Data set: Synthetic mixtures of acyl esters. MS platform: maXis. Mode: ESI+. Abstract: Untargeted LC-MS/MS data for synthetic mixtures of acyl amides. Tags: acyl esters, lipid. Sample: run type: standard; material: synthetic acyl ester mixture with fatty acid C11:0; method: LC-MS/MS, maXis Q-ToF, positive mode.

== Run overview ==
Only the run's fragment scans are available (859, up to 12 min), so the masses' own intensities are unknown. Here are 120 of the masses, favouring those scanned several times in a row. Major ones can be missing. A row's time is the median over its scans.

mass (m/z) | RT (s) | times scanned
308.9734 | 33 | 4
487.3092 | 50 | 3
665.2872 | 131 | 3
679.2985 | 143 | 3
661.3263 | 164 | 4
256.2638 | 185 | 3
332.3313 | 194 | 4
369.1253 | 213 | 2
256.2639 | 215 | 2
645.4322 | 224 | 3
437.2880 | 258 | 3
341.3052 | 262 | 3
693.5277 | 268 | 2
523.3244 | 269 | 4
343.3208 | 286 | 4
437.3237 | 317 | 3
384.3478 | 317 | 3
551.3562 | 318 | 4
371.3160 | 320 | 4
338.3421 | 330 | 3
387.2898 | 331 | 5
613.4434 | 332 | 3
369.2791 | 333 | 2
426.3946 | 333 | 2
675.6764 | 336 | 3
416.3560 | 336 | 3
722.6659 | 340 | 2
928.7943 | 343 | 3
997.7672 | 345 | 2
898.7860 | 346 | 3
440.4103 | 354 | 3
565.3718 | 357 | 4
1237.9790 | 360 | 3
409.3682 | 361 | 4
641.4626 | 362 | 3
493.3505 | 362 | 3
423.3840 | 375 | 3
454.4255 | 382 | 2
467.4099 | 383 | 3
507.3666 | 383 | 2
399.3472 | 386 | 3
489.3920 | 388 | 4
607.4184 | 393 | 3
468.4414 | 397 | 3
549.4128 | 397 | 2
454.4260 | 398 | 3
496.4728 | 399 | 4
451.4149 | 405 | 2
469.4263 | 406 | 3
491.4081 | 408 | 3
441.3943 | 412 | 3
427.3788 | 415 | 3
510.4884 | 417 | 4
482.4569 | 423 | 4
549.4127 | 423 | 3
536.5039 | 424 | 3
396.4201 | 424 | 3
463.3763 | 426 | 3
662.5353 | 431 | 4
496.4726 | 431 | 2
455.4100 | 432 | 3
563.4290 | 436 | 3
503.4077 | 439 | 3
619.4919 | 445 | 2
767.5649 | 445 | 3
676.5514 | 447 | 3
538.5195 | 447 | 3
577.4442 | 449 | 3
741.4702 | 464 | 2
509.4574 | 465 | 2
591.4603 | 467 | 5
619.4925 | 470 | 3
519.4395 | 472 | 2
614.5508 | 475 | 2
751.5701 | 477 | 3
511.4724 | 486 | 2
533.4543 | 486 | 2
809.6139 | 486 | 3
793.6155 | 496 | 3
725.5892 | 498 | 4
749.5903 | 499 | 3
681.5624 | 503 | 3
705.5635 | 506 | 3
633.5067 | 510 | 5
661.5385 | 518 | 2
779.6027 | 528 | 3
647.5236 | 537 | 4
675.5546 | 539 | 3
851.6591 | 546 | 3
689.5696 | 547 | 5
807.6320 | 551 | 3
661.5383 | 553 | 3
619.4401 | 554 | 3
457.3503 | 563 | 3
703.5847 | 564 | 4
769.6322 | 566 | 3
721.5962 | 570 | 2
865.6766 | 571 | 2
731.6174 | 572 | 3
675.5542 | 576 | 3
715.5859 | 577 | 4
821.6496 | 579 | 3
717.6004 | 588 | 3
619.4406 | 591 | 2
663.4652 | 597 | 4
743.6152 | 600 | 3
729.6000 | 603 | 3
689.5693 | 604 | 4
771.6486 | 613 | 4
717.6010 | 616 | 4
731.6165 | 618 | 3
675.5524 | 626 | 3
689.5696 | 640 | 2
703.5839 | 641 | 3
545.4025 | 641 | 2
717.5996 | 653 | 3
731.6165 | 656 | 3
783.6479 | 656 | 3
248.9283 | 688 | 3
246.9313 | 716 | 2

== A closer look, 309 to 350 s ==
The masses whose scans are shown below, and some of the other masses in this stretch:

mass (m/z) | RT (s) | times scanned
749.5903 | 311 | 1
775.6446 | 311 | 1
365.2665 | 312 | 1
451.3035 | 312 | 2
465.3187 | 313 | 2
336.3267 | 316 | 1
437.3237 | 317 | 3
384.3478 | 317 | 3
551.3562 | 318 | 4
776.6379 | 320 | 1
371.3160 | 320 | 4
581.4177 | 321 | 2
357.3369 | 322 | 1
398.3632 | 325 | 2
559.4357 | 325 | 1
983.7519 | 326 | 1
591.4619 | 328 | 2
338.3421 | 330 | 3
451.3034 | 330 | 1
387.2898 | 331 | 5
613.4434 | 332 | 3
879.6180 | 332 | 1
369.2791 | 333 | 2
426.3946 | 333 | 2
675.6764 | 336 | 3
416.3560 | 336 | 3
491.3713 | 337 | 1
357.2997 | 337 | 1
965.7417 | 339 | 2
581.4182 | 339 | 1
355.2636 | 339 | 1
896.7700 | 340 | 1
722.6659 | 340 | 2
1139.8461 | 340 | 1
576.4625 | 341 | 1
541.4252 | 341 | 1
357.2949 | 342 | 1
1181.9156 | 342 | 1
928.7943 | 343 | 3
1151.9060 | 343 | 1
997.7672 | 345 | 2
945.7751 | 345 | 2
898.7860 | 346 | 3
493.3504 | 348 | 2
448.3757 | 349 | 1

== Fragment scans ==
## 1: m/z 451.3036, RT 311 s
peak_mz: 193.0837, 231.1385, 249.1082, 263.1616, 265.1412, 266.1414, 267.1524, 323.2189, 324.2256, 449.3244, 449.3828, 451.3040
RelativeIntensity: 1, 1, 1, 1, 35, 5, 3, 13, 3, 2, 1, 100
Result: C24H44NaO6+; most likely C24H44O6 as [M+Na]+. No structure assigned. Confidence 0.93.
Annotated peaks:
451.3040 = C24H44NaO6+ (precursor)
323.2189 = C17H32NaO4+
265.1412 = C13H22NaO4+

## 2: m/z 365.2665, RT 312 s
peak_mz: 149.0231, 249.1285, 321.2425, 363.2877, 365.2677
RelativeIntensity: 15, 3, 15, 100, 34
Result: Ion formula probably C20H38NaO4+. This ion alone may not settle the call. Much of the strong signal is not assigned to this ion.

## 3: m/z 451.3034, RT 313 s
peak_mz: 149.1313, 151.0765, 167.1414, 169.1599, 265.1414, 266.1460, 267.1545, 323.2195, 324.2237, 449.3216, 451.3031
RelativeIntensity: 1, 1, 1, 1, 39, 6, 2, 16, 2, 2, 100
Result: C24H44NaO6+; most likely C24H44O6 as [M+Na]+. No structure assigned. Confidence 0.94.
Annotated peaks:
451.3031 = C24H44NaO6+ (precursor)
323.2195 = C17H32NaO4+
265.1414 = C13H22NaO4+

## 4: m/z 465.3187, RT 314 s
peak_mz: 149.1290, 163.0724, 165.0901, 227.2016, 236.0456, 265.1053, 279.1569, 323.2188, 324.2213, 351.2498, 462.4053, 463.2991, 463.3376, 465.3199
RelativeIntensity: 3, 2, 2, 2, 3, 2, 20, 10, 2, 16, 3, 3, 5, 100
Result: Ion formula probably C25H46NaO6+. A better scan would help confirm this. Confidence 0.70.
Annotated peaks:
465.3199 = C25H46NaO6+ (precursor)
351.2498 = C19H36NaO4+
323.2188 = C17H32NaO4+
279.1569 = C14H24NaO4+
265.1053 = C12H18NaO5+
165.0901 = C10H13O2+
163.0724 = C8H12NaO2+

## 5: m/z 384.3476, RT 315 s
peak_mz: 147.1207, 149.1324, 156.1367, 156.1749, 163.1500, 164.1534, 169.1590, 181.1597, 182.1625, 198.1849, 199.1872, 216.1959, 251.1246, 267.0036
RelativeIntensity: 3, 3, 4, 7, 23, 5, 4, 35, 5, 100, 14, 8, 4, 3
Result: The ion is C23H46NO3+. This ion alone may not settle the call. Confidence 0.97.
Annotated peaks:
216.1959 = C12H26NO2+
198.1849 = C12H24NO+
181.1597 = C12H21O+
169.1590 = C11H21O+
156.1749 = C10H22N+

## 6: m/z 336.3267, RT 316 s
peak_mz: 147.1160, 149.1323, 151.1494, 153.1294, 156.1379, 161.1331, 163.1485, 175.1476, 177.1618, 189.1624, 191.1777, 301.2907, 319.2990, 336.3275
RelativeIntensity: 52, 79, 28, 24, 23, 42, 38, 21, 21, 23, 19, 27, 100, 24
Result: C22H42NO+; most likely C22H41NO as [M+H]+. No structure assigned. Confidence 0.82.
Annotated peaks:
336.3275 = C22H42NO+ (precursor)
319.2990 = C22H39O+ (loss of NH3)
175.1476 = C13H19+
163.1485 = C12H19+
161.1331 = C12H17+
156.1379 = C9H18NO+
149.1323 = C11H17+
147.1160 = C11H15+

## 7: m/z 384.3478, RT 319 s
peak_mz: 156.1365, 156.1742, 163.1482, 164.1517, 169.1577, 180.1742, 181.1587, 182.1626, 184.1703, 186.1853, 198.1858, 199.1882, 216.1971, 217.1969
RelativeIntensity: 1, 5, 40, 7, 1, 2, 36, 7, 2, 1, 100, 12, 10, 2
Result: [M+H]+ of C23H45NO3; a weak lead is 12-(undecanoylamino)dodecanoic acid, CCCCCCCCCCC(=O)NCCCCCCCCCCCC(=O)O or something close to it. Confidence 0.51.
Annotated peaks:
198.1858 = C12H24NO+
181.1587 = C12H21O+
163.1482 = C12H19+
156.1742 = C10H22N+
Possible structures for C23H45NO3 [M+H]+ (probability):
12-(undecanoylamino)dodecanoic acid, CCCCCCCCCCC(=O)NCCCCCCCCCCCC(=O)O (0.41)
not listed (0.59)

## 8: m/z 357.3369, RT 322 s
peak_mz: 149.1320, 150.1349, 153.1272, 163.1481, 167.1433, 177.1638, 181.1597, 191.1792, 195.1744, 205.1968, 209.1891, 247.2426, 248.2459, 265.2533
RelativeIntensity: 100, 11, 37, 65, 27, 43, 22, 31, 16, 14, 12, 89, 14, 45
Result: C22H45O3+; most likely C22H44O3 as [M+H]+. No structure assigned. Confidence 0.99. Likely class: Fatty Acyls.
Annotated peaks:
195.1744 = C13H23O+
191.1792 = C14H23+
181.1597 = C12H21O+
177.1638 = C13H21+
167.1433 = C11H19O+
163.1481 = C12H19+
153.1272 = C10H17O+
149.1320 = C11H17+

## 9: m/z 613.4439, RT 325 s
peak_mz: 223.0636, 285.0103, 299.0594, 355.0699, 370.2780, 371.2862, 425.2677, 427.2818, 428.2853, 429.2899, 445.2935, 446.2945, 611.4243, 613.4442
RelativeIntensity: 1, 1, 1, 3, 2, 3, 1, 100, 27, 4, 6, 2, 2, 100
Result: C36H62NaO6+; most likely C36H62O6 as [M+Na]+. No structure assigned. This ion alone may not settle the call. Confidence 0.80.
Annotated peaks:
613.4442 = C36H62NaO6+ (precursor)
427.2818 = C25H40NaO4+

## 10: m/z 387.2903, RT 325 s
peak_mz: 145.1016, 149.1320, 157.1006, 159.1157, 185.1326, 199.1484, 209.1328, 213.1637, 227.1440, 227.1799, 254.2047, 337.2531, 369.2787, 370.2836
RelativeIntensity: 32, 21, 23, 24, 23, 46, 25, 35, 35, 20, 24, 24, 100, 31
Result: The ion is C25H39O3+. Confidence 1.00.
Annotated peaks:
369.2787 = C25H37O2+ (loss of H2O)
337.2531 = C24H33O+
227.1799 = C17H23+
227.1440 = C16H19O+
213.1637 = C16H21+
209.1328 = C16H17+
199.1484 = C15H19+
185.1326 = C14H17+
157.1006 = C12H13+
149.1320 = C11H17+
145.1016 = C11H13+

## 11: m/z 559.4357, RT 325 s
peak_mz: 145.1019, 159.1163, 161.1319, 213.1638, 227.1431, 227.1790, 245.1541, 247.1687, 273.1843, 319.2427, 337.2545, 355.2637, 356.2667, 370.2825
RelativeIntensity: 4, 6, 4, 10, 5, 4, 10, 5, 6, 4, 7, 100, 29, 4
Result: [M+H-H2O]+ of C35H60O6; probably CCCCCCCCCCC(=O)OC1CCC2(C)C(C1)CC(O)C1C2CC(O)C2(C)C(C(C)CCC(=O)O)CCC12 or a near isomer. Confidence 0.78.
Annotated peaks:
355.2637 = C24H35O2+
273.1843 = C18H25O2+
247.1687 = C16H23O2+
245.1541 = C16H21O2+
227.1790 = C17H23+
227.1431 = C16H19O+
213.1638 = C16H21+
161.1319 = C12H17+
159.1163 = C12H15+
145.1019 = C11H13+

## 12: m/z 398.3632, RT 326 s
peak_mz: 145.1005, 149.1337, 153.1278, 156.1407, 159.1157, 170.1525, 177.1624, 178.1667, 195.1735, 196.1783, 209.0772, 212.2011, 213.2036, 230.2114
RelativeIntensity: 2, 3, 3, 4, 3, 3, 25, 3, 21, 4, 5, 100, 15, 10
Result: C24H48NO3+; most likely C24H47NO3 as [M+H]+. No structure assigned. Confidence 0.85.
Annotated peaks:
230.2114 = C13H28NO2+
212.2011 = C13H26NO+
195.1735 = C13H23O+

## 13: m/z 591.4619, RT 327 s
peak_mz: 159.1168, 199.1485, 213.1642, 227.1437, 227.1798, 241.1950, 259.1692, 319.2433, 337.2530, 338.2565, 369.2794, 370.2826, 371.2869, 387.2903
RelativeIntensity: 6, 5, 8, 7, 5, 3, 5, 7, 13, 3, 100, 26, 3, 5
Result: Elutes with scan 9, and together they fit one molecule, C36H62O6, as [M+Na]+ there and [M+H]+ here. That would make the ion C36H63O6+.

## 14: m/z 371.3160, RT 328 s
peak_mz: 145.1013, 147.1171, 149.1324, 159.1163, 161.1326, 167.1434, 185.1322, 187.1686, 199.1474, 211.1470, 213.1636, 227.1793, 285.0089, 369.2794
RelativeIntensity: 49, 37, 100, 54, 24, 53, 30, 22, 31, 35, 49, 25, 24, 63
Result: Level 2: C22H42O4 | [M+H]+ | CCCCCCCCCCC(=O)OC(CCCCCCCC)CC(=O)O Chain isomers are possible.
Annotated peaks:
199.1474 = C15H19+
187.1686 = C11H23O2+
185.1322 = C14H17+
167.1434 = C11H19O+
161.1326 = C12H17+
159.1163 = C12H15+
149.1324 = C11H17+
147.1171 = C11H15+
145.1013 = C11H13+

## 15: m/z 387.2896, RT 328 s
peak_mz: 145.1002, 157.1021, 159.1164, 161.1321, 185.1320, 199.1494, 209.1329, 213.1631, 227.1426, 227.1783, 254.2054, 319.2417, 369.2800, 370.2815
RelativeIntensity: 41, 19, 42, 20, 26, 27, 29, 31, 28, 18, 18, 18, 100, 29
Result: Cholic Acid, Methyl Ester, COC(=O)CCC(C)C1CCC2C3C(O)CC4CC(O)CCC4(C)C3CC(O)C12C or a close isomer (C25H42O5, [M+H-2H2O]+). Confidence 0.93.
Annotated peaks:
369.2800 = C25H37O2+ (loss of H2O)
319.2417 = C24H31+
227.1426 = C16H19O+
213.1631 = C16H21+
209.1329 = C16H17+
185.1320 = C14H17+
161.1321 = C12H17+
159.1164 = C12H15+
157.1021 = C12H13+
Possible structures for C25H42O5 [M+H-2H2O]+ (probability):
Cholic Acid, Methyl Ester, COC(=O)CCC(C)C1CCC2C3C(O)CC4CC(O)CCC4(C)C3CC(O)C12C (0.44)
not listed (0.56)

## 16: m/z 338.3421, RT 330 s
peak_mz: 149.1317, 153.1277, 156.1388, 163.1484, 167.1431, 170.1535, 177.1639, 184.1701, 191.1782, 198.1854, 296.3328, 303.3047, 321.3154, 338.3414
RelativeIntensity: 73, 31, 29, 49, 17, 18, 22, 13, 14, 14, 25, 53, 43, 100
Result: C22H44NO+; most likely C22H43NO as [M+H]+. No structure assigned. Confidence 0.99.
Annotated peaks:
338.3414 = C22H44NO+ (precursor)
321.3154 = C22H41O+ (loss of NH3)
303.3047 = C22H39+ (loss of H2O + NH3)
198.1854 = C12H24NO+
184.1701 = C11H22NO+
177.1639 = C13H21+
170.1535 = C10H20NO+
167.1431 = C11H19O+
163.1484 = C12H19+
156.1388 = C9H18NO+
153.1277 = C10H17O+
149.1317 = C11H17+

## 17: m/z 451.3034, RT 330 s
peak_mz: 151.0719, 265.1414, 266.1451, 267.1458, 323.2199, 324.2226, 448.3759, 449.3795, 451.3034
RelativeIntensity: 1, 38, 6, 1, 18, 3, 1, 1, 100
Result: C24H44NaO6+; most likely C24H44O6 as [M+Na]+. No structure assigned. Confidence 0.94.
Annotated peaks:
451.3034 = C24H44NaO6+ (precursor)
323.2199 = C17H32NaO4+
265.1414 = C13H22NaO4+

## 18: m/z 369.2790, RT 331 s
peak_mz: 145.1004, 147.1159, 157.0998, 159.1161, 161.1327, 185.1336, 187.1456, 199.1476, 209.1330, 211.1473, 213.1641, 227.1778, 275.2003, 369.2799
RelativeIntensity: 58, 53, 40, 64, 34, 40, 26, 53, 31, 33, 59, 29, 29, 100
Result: C25H37O2+; most likely C25H40O4 as [M+H-2H2O]+. No structure assigned.

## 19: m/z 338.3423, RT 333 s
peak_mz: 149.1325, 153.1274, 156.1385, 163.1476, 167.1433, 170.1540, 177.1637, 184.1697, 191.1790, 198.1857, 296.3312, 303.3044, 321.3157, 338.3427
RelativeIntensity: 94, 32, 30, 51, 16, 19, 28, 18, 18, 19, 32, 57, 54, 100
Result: The ion is C22H44NO+. Confidence 1.00.
Annotated peaks:
338.3427 = C22H44NO+ (precursor)
321.3157 = C22H41O+ (loss of NH3)
303.3044 = C22H39+ (loss of H2O + NH3)
296.3312 = C20H42N+ (loss of C2H2O)
198.1857 = C12H24NO+
184.1697 = C11H22NO+
177.1637 = C13H21+
170.1540 = C10H20NO+
167.1433 = C11H19O+
163.1476 = C12H19+
156.1385 = C9H18NO+
153.1274 = C10H17O+
149.1325 = C11H17+

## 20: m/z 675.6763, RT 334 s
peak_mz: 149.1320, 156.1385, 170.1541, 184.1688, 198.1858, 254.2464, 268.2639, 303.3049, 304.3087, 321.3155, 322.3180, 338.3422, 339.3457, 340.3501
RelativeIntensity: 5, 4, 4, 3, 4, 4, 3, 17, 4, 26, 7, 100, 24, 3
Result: The ion is C44H87N2O2+. Confidence 1.00.
Annotated peaks:
338.3422 = C22H44NO+
321.3155 = C22H41O+
303.3049 = C22H39+
198.1858 = C12H24NO+
170.1541 = C10H20NO+
149.1320 = C11H17+

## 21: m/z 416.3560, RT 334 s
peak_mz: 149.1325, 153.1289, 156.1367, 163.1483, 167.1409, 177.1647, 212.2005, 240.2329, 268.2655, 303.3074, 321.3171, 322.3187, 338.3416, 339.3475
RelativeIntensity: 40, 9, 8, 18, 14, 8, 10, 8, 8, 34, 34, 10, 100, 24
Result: By mass alone: 163.1483 C12H19+, 149.1325 C11H17+.

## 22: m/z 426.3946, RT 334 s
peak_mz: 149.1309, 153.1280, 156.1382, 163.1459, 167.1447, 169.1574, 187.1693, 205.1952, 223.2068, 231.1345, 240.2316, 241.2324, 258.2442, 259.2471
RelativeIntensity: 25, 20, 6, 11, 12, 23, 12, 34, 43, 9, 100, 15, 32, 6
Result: C26H52NO3+; most likely C26H51NO3 as [M+H]+. No structure assigned. A better scan would help confirm this. Confidence 0.80.
Annotated peaks:
240.2316 = C15H30NO+
205.1952 = C15H25+
187.1693 = C11H23O2+
156.1382 = C9H18NO+
153.1280 = C10H17O+

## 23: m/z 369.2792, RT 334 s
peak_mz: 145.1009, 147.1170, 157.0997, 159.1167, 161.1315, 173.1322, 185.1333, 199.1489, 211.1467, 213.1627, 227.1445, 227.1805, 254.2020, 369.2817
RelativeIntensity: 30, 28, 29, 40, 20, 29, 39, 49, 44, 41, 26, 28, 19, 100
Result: By mass alone: 173.1322 C13H17+, 159.1167 C12H15+, 147.1170 C11H15+, 145.1009 C11H13+.

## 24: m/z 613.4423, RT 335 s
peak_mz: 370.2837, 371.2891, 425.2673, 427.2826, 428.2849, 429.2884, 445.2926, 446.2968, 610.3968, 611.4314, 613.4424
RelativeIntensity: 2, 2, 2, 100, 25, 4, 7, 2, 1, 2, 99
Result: Ion formula probably C36H62NaO6+. A better scan would help confirm this. Confidence 0.58.
Annotated peaks:
613.4424 = C36H62NaO6+ (precursor)
445.2926 = C25H42NaO5+
427.2826 = C25H40NaO4+

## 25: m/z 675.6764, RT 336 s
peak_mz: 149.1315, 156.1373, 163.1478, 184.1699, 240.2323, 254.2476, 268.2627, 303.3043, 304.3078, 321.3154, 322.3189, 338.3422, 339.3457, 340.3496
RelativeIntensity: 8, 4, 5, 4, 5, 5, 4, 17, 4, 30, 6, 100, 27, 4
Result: The ion is C44H87N2O2+. Confidence 1.00.
Annotated peaks:
338.3422 = C22H44NO+
321.3154 = C22H41O+
303.3043 = C22H39+
254.2476 = C16H32NO+
240.2323 = C15H30NO+
184.1699 = C11H22NO+
163.1478 = C12H19+

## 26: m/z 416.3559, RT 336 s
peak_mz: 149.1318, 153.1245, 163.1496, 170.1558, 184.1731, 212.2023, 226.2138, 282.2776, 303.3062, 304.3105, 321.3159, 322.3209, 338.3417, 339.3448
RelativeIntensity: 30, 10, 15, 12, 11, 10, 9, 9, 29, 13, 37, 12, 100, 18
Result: No annotation.

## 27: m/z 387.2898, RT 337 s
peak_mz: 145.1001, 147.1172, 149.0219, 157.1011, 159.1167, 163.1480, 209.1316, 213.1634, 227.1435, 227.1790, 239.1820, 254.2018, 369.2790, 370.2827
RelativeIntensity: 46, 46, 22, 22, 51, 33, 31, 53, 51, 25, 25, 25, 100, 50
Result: Elutes with scan 18, and together they fit one molecule, C25H40O4, as [M+H-2H2O]+ there and [M+H-H2O]+ here. From this scan alone: Cholic Acid, Methyl Ester, COC(=O)CCC(C)C1CCC2C3C(O)CC4CC(O)CCC4(C)C3CC(O)C12C or a close isomer (C25H42O5, [M+H-2H2O]+). Confidence 0.92.
Annotated peaks:
369.2790 = C25H37O2+ (loss of H2O)
227.1790 = C17H23+
227.1435 = C16H19O+
213.1634 = C16H21+
209.1316 = C16H17+
163.1480 = C12H19+
159.1167 = C12H15+
157.1011 = C12H13+
147.1172 = C11H15+
Possible structures for C25H42O5 [M+H-2H2O]+ (probability):
Cholic Acid, Methyl Ester, COC(=O)CCC(C)C1CCC2C3C(O)CC4CC(O)CCC4(C)C3CC(O)C12C (0.43)
not listed (0.57)

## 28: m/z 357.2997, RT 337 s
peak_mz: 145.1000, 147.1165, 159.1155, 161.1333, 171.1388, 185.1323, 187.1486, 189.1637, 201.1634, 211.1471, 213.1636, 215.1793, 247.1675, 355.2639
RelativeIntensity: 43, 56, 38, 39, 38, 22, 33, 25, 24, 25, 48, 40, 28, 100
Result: Ion formula probably C21H41O4+. Much of the strong signal is not assigned to this ion.

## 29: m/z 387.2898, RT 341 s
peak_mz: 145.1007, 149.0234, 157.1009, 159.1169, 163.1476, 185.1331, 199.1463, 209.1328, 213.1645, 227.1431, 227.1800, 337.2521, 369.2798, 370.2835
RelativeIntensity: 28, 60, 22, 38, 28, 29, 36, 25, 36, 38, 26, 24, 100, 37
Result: Elutes with scan 18, and the two masses fit one molecule, C25H40O4, as [M+H-2H2O]+ there and [M+H-H2O]+ here. The ion is then C25H39O3+.
Annotated peaks:
369.2798 = C25H37O2+ (loss of H2O)
337.2521 = C24H33O+
227.1800 = C17H23+
227.1431 = C16H19O+
213.1645 = C16H21+
209.1328 = C16H17+
185.1331 = C14H17+
163.1476 = C12H19+
159.1169 = C12H15+
157.1009 = C12H13+
149.0234 = C8H5O3+
145.1007 = C11H13+

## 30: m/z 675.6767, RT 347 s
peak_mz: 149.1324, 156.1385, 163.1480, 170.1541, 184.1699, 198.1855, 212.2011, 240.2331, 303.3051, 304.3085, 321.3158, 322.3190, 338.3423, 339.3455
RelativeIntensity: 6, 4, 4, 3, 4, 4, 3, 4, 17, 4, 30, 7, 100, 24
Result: The ion is C44H87N2O2+. Confidence 1.00.
Annotated peaks:
338.3423 = C22H44NO+
321.3158 = C22H41O+
303.3051 = C22H39+
163.1480 = C12H19+
156.1385 = C9H18NO+
149.1324 = C11H17+

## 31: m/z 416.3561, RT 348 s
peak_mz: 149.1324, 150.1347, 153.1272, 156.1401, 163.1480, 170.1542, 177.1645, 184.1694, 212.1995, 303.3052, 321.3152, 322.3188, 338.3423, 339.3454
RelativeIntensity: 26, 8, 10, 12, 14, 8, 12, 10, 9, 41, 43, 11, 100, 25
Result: Candidate ion formulas, none certain: C24H50NO2S+ 0.10. By mass alone: 170.1542 C10H20NO+, 163.1480 C12H19+, 153.1272 C10H17O+, 149.1324 C11H17+.

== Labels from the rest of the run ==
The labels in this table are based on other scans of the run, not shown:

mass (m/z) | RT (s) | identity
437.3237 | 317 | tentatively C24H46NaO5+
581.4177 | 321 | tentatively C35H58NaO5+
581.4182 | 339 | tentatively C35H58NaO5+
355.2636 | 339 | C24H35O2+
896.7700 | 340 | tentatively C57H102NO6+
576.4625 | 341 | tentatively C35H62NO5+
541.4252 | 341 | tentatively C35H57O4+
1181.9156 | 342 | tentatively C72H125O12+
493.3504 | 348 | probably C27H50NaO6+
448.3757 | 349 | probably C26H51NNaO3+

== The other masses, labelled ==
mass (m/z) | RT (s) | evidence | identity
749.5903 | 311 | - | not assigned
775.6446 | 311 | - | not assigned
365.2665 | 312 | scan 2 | tentatively C20H38NaO4+ (the spectrum may be mixed)
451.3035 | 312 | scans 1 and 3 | probably C24H44O6 [M+Na]+
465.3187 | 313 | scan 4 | tentatively C25H46NaO6+
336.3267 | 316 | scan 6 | probably C22H41NO [M+H]+
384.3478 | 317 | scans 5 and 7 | tentatively 12-(undecanoylamino)dodecanoic acid or an isomer, C23H45NO3 [M+H]+, usually a lab contaminant
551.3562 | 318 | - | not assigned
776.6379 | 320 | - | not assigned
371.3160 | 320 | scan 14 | putatively CCCCCCCCCCC(=O)OC(CCCCCCCC)CC(=O)O or an isomer, C22H42O4 [M+H]+
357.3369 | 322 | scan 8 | probably C22H44O3 [M+H]+
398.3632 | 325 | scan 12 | probably C24H47NO3 [M+H]+
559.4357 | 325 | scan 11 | likely CCCCCCCCCCC(=O)OC1CCC2(C)C(C1)CC(O)C1C2CC(O)C2(C)C(C(C)CCC(=O)O)CCC12 or an isomer, C35H60O6 [M+H-H2O]+
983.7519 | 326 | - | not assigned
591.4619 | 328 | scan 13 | probably C36H62O6 [M+H]+ (the spectrum may be mixed)
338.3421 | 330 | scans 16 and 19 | probably C22H43NO [M+H]+
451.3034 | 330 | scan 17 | probably C24H44O6 [M+Na]+
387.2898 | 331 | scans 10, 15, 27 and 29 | Cholic Acid, Methyl Ester or an isomer, C25H42O5 [M+H-2H2O]+
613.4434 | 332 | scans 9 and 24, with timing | probably [M+Na]+ of the molecule that gives 591.4619 (C36H62O6)
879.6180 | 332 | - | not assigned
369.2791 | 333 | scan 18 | probably C25H40O4 [M+H-2H2O]+
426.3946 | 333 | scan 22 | probably C26H51NO3 [M+H]+
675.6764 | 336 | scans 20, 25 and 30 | C44H87N2O2+
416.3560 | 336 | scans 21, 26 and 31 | not assigned
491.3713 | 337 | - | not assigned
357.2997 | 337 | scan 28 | tentatively C21H41O4+ (the spectrum may be mixed)
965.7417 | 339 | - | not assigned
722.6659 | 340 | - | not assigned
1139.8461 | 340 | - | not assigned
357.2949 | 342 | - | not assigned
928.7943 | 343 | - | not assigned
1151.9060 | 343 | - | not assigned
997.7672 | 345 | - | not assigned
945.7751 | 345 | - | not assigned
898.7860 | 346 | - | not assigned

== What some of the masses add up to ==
- At 328 s, 2 masses probably come from one molecule, C36H62O6: 591.4619 [M+H]+ and 613.4434 [M+Na]+.